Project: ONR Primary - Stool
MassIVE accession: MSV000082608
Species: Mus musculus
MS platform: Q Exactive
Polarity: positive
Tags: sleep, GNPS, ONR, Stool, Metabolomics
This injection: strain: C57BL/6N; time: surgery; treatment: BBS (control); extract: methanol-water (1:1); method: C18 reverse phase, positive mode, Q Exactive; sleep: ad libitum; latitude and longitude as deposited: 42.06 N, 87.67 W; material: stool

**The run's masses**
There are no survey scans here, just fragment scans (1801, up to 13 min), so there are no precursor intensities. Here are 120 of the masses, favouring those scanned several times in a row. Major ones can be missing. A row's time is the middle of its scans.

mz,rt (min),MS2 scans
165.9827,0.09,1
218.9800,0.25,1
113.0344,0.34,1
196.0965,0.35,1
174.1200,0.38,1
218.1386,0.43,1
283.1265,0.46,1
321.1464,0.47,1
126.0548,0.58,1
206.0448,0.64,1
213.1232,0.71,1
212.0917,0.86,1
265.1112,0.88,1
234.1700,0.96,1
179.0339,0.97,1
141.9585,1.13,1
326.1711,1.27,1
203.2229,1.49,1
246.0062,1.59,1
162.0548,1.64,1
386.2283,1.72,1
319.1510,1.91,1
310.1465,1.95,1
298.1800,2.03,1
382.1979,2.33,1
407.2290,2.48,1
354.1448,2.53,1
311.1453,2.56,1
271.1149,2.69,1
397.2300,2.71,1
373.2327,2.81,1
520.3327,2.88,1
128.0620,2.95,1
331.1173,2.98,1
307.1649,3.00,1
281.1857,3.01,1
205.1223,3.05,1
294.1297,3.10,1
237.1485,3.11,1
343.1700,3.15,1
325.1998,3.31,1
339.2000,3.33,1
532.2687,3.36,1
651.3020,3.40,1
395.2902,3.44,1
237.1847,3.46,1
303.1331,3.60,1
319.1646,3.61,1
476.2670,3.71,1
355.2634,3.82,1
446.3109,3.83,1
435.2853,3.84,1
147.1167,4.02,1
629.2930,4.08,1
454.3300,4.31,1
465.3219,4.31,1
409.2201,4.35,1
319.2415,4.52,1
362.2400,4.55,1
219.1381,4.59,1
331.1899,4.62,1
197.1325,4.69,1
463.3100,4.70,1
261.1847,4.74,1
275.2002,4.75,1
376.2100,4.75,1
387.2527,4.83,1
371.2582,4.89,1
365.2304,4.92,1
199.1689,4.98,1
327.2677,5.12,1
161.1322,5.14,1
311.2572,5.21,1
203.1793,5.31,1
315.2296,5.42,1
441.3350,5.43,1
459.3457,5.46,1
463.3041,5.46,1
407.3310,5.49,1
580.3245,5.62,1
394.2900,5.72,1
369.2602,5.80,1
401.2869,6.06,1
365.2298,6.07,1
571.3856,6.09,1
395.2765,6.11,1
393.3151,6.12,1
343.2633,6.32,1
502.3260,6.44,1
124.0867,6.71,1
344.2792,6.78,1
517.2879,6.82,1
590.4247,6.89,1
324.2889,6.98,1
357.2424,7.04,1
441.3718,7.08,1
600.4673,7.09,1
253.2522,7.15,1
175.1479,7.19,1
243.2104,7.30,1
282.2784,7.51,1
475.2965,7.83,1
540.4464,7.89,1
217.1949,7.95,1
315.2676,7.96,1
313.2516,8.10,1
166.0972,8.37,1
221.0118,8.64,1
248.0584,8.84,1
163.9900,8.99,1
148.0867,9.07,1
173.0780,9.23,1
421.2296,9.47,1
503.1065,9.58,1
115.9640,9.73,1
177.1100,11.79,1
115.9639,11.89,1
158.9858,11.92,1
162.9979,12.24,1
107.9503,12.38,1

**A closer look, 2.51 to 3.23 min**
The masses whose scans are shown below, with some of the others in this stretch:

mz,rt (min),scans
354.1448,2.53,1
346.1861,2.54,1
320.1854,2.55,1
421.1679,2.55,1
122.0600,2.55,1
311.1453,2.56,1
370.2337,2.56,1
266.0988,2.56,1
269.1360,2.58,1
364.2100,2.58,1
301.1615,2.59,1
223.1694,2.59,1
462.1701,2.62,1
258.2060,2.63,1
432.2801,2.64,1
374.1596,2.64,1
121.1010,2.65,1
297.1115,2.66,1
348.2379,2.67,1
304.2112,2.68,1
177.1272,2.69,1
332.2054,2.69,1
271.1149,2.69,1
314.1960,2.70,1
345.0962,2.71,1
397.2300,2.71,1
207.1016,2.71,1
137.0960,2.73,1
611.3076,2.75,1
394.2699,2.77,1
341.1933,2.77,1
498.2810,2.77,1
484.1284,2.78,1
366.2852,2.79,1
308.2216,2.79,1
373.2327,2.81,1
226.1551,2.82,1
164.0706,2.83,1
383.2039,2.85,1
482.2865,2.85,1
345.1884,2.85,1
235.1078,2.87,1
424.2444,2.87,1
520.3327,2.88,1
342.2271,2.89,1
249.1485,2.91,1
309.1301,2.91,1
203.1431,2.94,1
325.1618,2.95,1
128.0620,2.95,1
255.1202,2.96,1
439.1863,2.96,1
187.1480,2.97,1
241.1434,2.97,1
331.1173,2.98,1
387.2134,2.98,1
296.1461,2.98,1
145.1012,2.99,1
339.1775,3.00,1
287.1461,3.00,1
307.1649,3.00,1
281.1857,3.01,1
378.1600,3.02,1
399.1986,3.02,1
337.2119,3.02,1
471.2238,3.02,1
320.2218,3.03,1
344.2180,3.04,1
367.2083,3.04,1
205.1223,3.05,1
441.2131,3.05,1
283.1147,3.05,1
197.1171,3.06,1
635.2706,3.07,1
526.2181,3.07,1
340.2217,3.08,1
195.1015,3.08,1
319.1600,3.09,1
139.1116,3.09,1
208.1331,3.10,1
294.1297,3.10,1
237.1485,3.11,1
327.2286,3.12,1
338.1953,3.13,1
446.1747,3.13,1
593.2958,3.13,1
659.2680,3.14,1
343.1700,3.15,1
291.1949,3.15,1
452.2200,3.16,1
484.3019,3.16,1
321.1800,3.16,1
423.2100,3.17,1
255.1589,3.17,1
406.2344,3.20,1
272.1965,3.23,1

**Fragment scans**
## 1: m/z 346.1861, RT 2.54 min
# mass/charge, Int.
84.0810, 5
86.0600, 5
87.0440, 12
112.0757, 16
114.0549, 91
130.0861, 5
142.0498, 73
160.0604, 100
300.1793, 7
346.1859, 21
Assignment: Low-mass fragments fit 160.0604 C6H10NO4+, 142.0498 C6H8NO3+, 114.0549 C5H8NO2+, 112.0757 C6H10NO+, 87.0440 C4H7O2+. No formula scored well. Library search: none.

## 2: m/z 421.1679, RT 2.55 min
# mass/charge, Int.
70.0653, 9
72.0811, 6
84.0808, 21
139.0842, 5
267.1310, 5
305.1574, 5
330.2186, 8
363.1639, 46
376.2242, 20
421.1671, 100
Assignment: Low-mass fragments fit 84.0808 C5H10N+, 72.0811 C4H10N+, 70.0653 C4H8N+. Often a marker: 84.0808 (lysine or pipecolate immonium), 70.0653 (proline immonium); isomers are possible. No formula scored well. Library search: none.

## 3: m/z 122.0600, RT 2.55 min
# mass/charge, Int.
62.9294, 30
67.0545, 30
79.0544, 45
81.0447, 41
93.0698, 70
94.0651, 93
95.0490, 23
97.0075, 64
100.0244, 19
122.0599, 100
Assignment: Mass differences fit HCN to 95.0490, CO to 94.0651, HNCO to 79.0544. Composition C7H8NO+; not identified further.

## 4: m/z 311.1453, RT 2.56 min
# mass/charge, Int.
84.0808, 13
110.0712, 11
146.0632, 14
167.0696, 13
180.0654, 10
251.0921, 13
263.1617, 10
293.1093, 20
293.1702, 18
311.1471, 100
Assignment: Low-mass fragments fit 110.0712 C5H8N3+, 84.0808 C5H10N+. Often a marker: 110.0712 (histidine immonium), 84.0808 (lysine or pipecolate immonium); isomers are possible. No formula scored well. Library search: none.

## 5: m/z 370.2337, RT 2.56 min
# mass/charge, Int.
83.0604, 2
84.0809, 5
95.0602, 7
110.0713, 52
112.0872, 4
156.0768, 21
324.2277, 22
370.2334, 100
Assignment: Mass differences fit CH2O2 to 324.2277. Ion formula probably C18H32N3O5+. Likely class: Carboxylic acids and derivatives.

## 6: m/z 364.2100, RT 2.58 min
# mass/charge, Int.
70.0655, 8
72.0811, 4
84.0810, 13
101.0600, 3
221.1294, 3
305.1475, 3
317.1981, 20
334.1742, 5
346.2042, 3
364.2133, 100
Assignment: Low-mass fragments fit 101.0600 C5H9O2+, 84.0810 C5H10N+, 72.0811 C4H10N+, 70.0655 C4H8N+. Often a marker: 84.0810 (lysine or pipecolate immonium), 70.0655 (proline immonium); isomers are possible. Tentative formulas, best first: C20H30NO5+ 0.43. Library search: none.

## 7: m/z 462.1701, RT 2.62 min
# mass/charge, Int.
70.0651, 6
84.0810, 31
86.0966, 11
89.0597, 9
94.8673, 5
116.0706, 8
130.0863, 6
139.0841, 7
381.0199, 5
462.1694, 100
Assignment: Low-mass fragments fit 116.0706 C5H10NO2+, 89.0597 C4H9O2+, 86.0966 C5H12N+, 84.0810 C5H10N+, 70.0651 C4H8N+. Often a marker: 89.0597 (polyethylene glycol unit), 86.0966 (leucine or isoleucine immonium), 84.0810 (lysine or pipecolate immonium); isomers are possible. No formula scored well. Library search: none.

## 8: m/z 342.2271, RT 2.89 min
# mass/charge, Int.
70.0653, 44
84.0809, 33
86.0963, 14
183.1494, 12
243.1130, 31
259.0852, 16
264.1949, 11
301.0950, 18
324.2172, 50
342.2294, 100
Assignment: Mass differences fit H2O to 324.2172. Low-mass fragments fit 86.0963 C5H12N+, 84.0809 C5H10N+, 70.0653 C4H8N+. Often a marker: 86.0963 (leucine or isoleucine immonium), 84.0809 (lysine or pipecolate immonium), 70.0653 (proline immonium); isomers are possible. Tentative formulas, best first: C18H32NO5+ 0.93. If right, neutral C18H31NO5, [M+H]+. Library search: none.

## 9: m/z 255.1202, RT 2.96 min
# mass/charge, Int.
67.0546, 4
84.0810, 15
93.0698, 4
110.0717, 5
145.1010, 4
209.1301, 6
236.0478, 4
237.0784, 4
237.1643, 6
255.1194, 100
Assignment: Low-mass fragments fit 145.1010 C11H13+, 93.0698 C7H9+, 84.0810 C5H10N+, 67.0546 C5H7+. Often a marker: 84.0810 (lysine or pipecolate immonium); isomers are possible. No formula scored well. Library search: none.

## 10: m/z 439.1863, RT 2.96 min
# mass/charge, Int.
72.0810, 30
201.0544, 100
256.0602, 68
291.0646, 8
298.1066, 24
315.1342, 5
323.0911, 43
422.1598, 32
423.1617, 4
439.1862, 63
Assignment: Mass differences fit NH3 to 422.1598. C24H27N2O6+; most likely C24H26N2O6 as [M+H]+. No structure assigned.

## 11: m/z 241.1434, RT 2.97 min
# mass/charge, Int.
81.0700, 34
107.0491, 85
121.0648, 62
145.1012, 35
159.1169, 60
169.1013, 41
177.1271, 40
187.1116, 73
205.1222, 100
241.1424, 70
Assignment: Mass differences fit 2 H2O to 205.1222, 3 H2O to 187.1116, CH2O2 + H2O to 177.1271. Low-mass fragments fit 121.0648 C8H9O+, 107.0491 C7H7O+, 81.0700 C6H9+. No formula scored well. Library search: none.

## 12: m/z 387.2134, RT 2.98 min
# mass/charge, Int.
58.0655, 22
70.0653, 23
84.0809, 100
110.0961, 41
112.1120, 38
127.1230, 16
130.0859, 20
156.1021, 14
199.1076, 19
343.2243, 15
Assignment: Mass differences fit CO2 to 343.2243. Low-mass fragments fit 112.1120 C7H14N+, 110.0961 C7H12N+, 84.0809 C5H10N+, 70.0653 C4H8N+, 58.0655 C3H8N+. Often a marker: 84.0809 (lysine or pipecolate immonium), 70.0653 (proline immonium); isomers are possible. Tentative formulas, best first: C19H27N6O3+ 0.23. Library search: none.

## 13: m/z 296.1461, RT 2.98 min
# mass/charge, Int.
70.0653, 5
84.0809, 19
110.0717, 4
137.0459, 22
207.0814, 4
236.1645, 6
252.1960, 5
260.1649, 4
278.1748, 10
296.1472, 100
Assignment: Ion formula probably C19H22NS+. This scan alone may not settle the call.

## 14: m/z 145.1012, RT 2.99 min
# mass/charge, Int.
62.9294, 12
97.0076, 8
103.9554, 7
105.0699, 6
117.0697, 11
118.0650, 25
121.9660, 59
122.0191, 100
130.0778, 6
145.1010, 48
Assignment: Mass differences fit C2H4 to 117.0697. Composition C11H13+; not identified further. This scan alone may not settle the call. Much of the strong signal is not assigned to this ion.

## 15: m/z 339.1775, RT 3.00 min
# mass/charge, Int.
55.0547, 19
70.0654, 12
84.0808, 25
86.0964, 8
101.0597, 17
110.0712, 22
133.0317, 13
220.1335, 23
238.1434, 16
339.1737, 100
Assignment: Low-mass fragments fit 110.0712 C5H8N3+, 101.0597 C5H9O2+, 84.0808 C5H10N+, 70.0654 C4H8N+, 55.0547 C4H7+. Often a marker: 110.0712 (histidine immonium), 84.0808 (lysine or pipecolate immonium), 70.0654 (proline immonium); isomers are possible. Tentative formulas, best first: C14H23N6O4+ 0.15. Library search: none.

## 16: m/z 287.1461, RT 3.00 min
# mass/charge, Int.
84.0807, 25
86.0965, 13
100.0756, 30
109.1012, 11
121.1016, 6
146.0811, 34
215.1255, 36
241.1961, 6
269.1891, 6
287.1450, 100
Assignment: Low-mass fragments fit 121.1016 C9H13+, 109.1012 C8H13+, 100.0756 C5H10NO+, 86.0965 C5H12N+, 84.0807 C5H10N+. Often a marker: 86.0965 (leucine or isoleucine immonium), 84.0807 (lysine or pipecolate immonium); isomers are possible. No formula scored well. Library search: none.

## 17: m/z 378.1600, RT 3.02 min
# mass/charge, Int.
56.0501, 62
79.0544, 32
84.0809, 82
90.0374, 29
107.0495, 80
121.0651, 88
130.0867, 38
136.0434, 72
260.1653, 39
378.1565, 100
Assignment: Low-mass fragments fit 130.0867 C6H12NO2+, 121.0651 C8H9O+, 107.0495 C7H7O+, 84.0809 C5H10N+, 56.0501 C3H6N+. Often a marker: 84.0809 (lysine or pipecolate immonium); isomers are possible. No formula scored well. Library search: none.

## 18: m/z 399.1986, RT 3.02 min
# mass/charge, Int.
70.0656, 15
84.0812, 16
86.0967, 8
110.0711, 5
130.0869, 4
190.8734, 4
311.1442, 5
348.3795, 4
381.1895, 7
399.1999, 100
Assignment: Mass differences fit H2O to 381.1895. Low-mass fragments fit 110.0711 C5H8N3+, 86.0967 C5H12N+, 84.0812 C5H10N+, 70.0656 C4H8N+. Often a marker: 110.0711 (histidine immonium), 86.0967 (leucine or isoleucine immonium), 84.0812 (lysine or pipecolate immonium); isomers are possible. Tentative formulas, best first: C16H27N6O6+ 0.09. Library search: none.

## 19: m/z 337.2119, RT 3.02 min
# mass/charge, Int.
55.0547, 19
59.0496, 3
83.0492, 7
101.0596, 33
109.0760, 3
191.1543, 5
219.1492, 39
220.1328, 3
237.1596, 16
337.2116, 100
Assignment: Mass differences fit C6H10O4 to 191.1543. Ion formula probably C18H29N2O4+. This scan alone may not settle the call.

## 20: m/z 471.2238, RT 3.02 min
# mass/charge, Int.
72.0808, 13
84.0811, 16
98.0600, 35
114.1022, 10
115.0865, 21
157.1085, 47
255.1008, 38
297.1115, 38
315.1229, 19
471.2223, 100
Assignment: Low-mass fragments fit 157.1085 C6H13N4O+, 115.0865 C5H11N2O+, 98.0600 C5H8NO+, 84.0811 C5H10N+, 72.0808 C4H10N+. Often a marker: 84.0811 (lysine or pipecolate immonium); isomers are possible. No formula scored well. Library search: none.

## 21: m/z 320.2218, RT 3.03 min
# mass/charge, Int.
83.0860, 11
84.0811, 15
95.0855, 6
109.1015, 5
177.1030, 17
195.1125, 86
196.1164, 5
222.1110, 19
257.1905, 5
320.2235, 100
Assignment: Low-mass fragments fit 109.1015 C8H13+, 95.0855 C7H11+, 84.0811 C5H10N+, 83.0860 C6H11+. Often a marker: 84.0811 (lysine or pipecolate immonium); isomers are possible. No formula scored well. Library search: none.

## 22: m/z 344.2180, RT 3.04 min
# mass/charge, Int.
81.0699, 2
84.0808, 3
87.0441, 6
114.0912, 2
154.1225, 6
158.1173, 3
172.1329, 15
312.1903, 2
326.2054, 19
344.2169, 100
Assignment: Low-mass fragments fit 172.1329 C9H18NO2+, 158.1173 C8H16NO2+, 154.1225 C9H16NO+, 87.0441 C4H7O2+, 84.0808 C5H10N+. Often a marker: 84.0808 (lysine or pipecolate immonium); isomers are possible. No formula scored well. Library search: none.

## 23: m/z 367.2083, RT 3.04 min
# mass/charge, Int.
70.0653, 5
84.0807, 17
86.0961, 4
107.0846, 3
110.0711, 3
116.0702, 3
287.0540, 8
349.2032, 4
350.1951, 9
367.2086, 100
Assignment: Low-mass fragments fit 116.0702 C5H10NO2+, 110.0711 C5H8N3+, 86.0961 C5H12N+, 84.0807 C5H10N+, 70.0653 C4H8N+. Often a marker: 110.0711 (histidine immonium), 86.0961 (leucine or isoleucine immonium), 84.0807 (lysine or pipecolate immonium); isomers are possible. No formula scored well. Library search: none.

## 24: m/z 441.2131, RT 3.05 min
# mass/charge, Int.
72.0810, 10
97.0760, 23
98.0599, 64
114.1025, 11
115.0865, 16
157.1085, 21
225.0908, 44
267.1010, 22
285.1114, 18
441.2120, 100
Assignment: C23H29N4O5+; most likely C23H28N4O5 as [M+H]+. No structure assigned.
Structure candidates for C23H28N4O5 [M+H]+, most likely first: 0.13 N=C(N)NCCCCNC(=O)C1c2cc(CCC(=O)O)ccc2OC1c1ccc(O)cc1 (in silico); 0.03 N=C(N)NCCCCNC(=O)C1C(c2ccc(O)cc2)C(C(=O)O)C1c1ccc(O)cc1 (in silico); 0.84 not listed

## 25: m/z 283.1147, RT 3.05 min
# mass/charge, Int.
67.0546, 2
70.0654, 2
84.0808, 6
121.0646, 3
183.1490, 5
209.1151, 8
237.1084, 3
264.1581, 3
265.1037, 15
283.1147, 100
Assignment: Mass differences fit H2O to 265.1037, CH2O2 to 237.1084, C2H2O3 to 209.1151. Low-mass fragments fit 121.0646 C8H9O+, 84.0808 C5H10N+, 70.0654 C4H8N+, 67.0546 C5H7+. Often a marker: 84.0808 (lysine or pipecolate immonium); isomers are possible. No formula scored well. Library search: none.

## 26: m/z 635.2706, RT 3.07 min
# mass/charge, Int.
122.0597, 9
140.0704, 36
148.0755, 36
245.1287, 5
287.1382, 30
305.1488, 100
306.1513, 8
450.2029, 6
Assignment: Ion formula probably C31H41N2O12+. The selected precursor is its M+2 isotope peak.

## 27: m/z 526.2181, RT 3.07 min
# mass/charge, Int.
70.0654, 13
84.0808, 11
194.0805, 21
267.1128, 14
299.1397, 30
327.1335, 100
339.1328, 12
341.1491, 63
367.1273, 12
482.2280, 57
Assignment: Mass differences fit CO2 to 482.2280. Low-mass fragments fit 84.0808 C5H10N+, 70.0654 C4H8N+. Tentative formulas, best first: C27H32N3O8+ 0.49. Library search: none.

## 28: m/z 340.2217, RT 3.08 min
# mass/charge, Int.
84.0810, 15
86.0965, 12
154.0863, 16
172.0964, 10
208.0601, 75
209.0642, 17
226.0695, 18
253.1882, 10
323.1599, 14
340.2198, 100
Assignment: Low-mass fragments fit 172.0964 C8H14NO3+, 154.0863 C8H12NO2+, 86.0965 C5H12N+, 84.0810 C5H10N+. Often a marker: 86.0965 (leucine or isoleucine immonium), 84.0810 (lysine or pipecolate immonium); isomers are possible. No formula scored well. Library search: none.

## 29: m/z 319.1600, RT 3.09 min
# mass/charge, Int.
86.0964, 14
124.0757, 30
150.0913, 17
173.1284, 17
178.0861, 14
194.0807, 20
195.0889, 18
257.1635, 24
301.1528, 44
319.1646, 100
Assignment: Low-mass fragments fit 173.1284 C8H17N2O2+, 150.0913 C9H12NO+, 124.0757 C7H10NO+, 86.0964 C5H12N+. Often a marker: 86.0964 (leucine or isoleucine immonium); isomers are possible. No formula scored well. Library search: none.

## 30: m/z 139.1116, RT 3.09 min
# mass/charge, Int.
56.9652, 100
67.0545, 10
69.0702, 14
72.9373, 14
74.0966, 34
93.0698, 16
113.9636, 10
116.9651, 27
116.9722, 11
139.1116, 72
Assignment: Mass differences fit C2H6O to 93.0698. Composition C9H15O+; not identified further. Much of the strong signal is not assigned to this ion.

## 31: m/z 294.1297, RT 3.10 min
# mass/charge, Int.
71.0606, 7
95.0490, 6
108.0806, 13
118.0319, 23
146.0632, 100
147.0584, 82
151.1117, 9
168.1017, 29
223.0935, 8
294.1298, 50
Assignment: Low-mass fragments fit 151.1117 C10H15O+, 108.0806 C7H10N+, 95.0490 C6H7O+, 71.0606 C3H7N2+. Tentative formulas, best first: C11H24N3O2S2+ 0.46. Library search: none.

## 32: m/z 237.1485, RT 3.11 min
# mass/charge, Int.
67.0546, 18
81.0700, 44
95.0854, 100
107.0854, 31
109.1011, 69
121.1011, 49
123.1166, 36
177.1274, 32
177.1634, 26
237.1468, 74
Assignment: Mass differences fit C2H4O2 to 177.1274. Low-mass fragments fit 123.1166 C9H15+, 121.1011 C9H13+, 109.1011 C8H13+, 95.0854 C7H11+, 81.0700 C6H9+. No formula scored well. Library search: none.

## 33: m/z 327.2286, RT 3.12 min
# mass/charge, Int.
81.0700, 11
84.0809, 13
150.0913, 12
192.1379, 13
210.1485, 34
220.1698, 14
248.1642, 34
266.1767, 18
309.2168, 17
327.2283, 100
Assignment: Ion formula probably C17H31N2O4+.

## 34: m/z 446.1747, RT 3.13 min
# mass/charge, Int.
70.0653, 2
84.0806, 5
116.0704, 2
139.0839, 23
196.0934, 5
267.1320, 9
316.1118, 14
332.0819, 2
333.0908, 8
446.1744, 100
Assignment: Low-mass fragments fit 116.0704 C5H10NO2+, 84.0806 C5H10N+, 70.0653 C4H8N+. Often a marker: 84.0806 (lysine or pipecolate immonium); isomers are possible. No formula scored well. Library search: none.

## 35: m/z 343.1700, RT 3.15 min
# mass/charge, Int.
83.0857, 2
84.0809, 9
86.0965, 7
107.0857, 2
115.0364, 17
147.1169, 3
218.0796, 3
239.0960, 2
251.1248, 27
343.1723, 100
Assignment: Low-mass fragments fit 147.1169 C11H15+, 107.0857 C8H11+, 86.0965 C5H12N+, 84.0809 C5H10N+, 83.0857 C6H11+. Often a marker: 86.0965 (leucine or isoleucine immonium), 84.0809 (lysine or pipecolate immonium); isomers are possible. No formula scored well. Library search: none.

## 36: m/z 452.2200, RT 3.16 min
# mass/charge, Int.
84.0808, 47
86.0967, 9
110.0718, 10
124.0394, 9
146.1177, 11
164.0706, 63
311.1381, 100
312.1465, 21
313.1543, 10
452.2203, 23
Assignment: Low-mass fragments fit 146.1177 C7H16NO2+, 124.0394 C6H6NO2+, 86.0967 C5H12N+, 84.0808 C5H10N+. Often a marker: 84.0808 (lysine or pipecolate immonium); isomers are possible. No formula scored well. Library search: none.

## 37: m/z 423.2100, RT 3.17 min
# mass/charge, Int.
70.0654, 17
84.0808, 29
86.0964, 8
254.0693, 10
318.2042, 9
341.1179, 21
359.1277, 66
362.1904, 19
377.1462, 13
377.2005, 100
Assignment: Low-mass fragments fit 86.0964 C5H12N+, 84.0808 C5H10N+, 70.0654 C4H8N+. Often a marker: 84.0808 (lysine or pipecolate immonium), 70.0654 (proline immonium); isomers are possible. No formula scored well. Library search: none.

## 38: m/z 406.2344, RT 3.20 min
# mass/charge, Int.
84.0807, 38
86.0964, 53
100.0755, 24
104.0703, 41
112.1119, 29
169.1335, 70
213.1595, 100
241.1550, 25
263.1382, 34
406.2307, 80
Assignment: Low-mass fragments fit 169.1335 C9H17N2O+, 112.1119 C7H14N+, 104.0703 C4H10NO2+, 86.0964 C5H12N+, 84.0807 C5H10N+. Often a marker: 86.0964 (leucine or isoleucine immonium), 84.0807 (lysine or pipecolate immonium); isomers are possible. No formula scored well. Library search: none.

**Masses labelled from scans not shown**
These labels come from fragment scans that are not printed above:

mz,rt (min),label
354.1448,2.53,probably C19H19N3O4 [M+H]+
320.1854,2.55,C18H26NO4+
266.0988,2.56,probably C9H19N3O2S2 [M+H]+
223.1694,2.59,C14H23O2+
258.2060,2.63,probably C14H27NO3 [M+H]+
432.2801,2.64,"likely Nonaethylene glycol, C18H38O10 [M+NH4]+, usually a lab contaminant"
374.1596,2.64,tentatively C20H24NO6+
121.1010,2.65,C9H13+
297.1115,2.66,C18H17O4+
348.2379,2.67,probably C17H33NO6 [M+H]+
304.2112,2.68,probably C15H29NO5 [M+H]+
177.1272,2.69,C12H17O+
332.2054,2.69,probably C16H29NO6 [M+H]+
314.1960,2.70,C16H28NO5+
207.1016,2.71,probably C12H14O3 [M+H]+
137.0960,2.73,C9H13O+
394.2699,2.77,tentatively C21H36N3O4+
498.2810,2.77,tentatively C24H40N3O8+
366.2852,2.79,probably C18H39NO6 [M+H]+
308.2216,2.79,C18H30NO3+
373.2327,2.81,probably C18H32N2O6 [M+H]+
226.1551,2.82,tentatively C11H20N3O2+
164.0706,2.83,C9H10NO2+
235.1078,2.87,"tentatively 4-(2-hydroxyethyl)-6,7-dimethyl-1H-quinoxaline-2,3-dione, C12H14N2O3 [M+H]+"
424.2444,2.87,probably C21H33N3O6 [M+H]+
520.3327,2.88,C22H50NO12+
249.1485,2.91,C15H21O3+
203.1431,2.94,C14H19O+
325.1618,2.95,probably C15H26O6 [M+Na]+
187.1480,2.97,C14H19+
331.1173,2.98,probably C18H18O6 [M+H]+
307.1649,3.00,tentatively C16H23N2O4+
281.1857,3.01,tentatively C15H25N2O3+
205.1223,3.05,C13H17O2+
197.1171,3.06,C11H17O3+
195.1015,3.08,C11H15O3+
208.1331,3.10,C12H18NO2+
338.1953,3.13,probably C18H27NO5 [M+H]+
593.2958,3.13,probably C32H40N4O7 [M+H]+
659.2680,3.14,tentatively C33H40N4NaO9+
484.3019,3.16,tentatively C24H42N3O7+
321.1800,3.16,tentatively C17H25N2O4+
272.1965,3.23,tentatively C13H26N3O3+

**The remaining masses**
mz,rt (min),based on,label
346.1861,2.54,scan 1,unknown
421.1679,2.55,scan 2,unknown
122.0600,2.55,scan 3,probably C7H8NO+
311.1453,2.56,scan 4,unknown
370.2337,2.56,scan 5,tentatively C18H32N3O5+
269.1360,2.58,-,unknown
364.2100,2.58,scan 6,unknown
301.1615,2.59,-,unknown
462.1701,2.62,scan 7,unknown
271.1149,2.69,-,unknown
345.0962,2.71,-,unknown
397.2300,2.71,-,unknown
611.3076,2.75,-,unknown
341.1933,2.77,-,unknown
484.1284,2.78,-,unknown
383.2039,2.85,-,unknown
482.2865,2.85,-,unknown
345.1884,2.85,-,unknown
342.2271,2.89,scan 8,unknown
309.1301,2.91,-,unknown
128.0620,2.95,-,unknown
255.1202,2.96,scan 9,unknown
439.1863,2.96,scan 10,probably C24H26N2O6 [M+H]+
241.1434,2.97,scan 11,unknown
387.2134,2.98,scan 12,unknown
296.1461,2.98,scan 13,tentatively C19H22NS+
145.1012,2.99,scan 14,probably C11H13+ (the spectrum may be mixed)
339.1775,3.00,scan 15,unknown
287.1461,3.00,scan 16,unknown
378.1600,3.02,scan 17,unknown
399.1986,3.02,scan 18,unknown
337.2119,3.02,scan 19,tentatively C18H29N2O4+
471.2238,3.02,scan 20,unknown
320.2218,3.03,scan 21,unknown
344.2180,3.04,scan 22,unknown
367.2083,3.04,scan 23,unknown
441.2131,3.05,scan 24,probably C23H28N4O5 [M+H]+
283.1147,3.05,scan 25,unknown
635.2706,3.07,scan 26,perhaps an isotope peak of C31H41N2O12+
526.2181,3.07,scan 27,unknown
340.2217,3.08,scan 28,unknown
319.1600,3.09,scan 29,unknown
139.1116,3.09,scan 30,probably C9H15O+ (the spectrum may be mixed)
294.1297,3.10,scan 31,unknown
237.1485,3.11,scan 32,unknown
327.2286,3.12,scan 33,tentatively C17H31N2O4+
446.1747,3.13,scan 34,unknown
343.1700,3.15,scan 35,unknown
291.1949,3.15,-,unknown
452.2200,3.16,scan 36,unknown
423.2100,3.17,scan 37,unknown
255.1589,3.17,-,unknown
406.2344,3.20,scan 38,unknown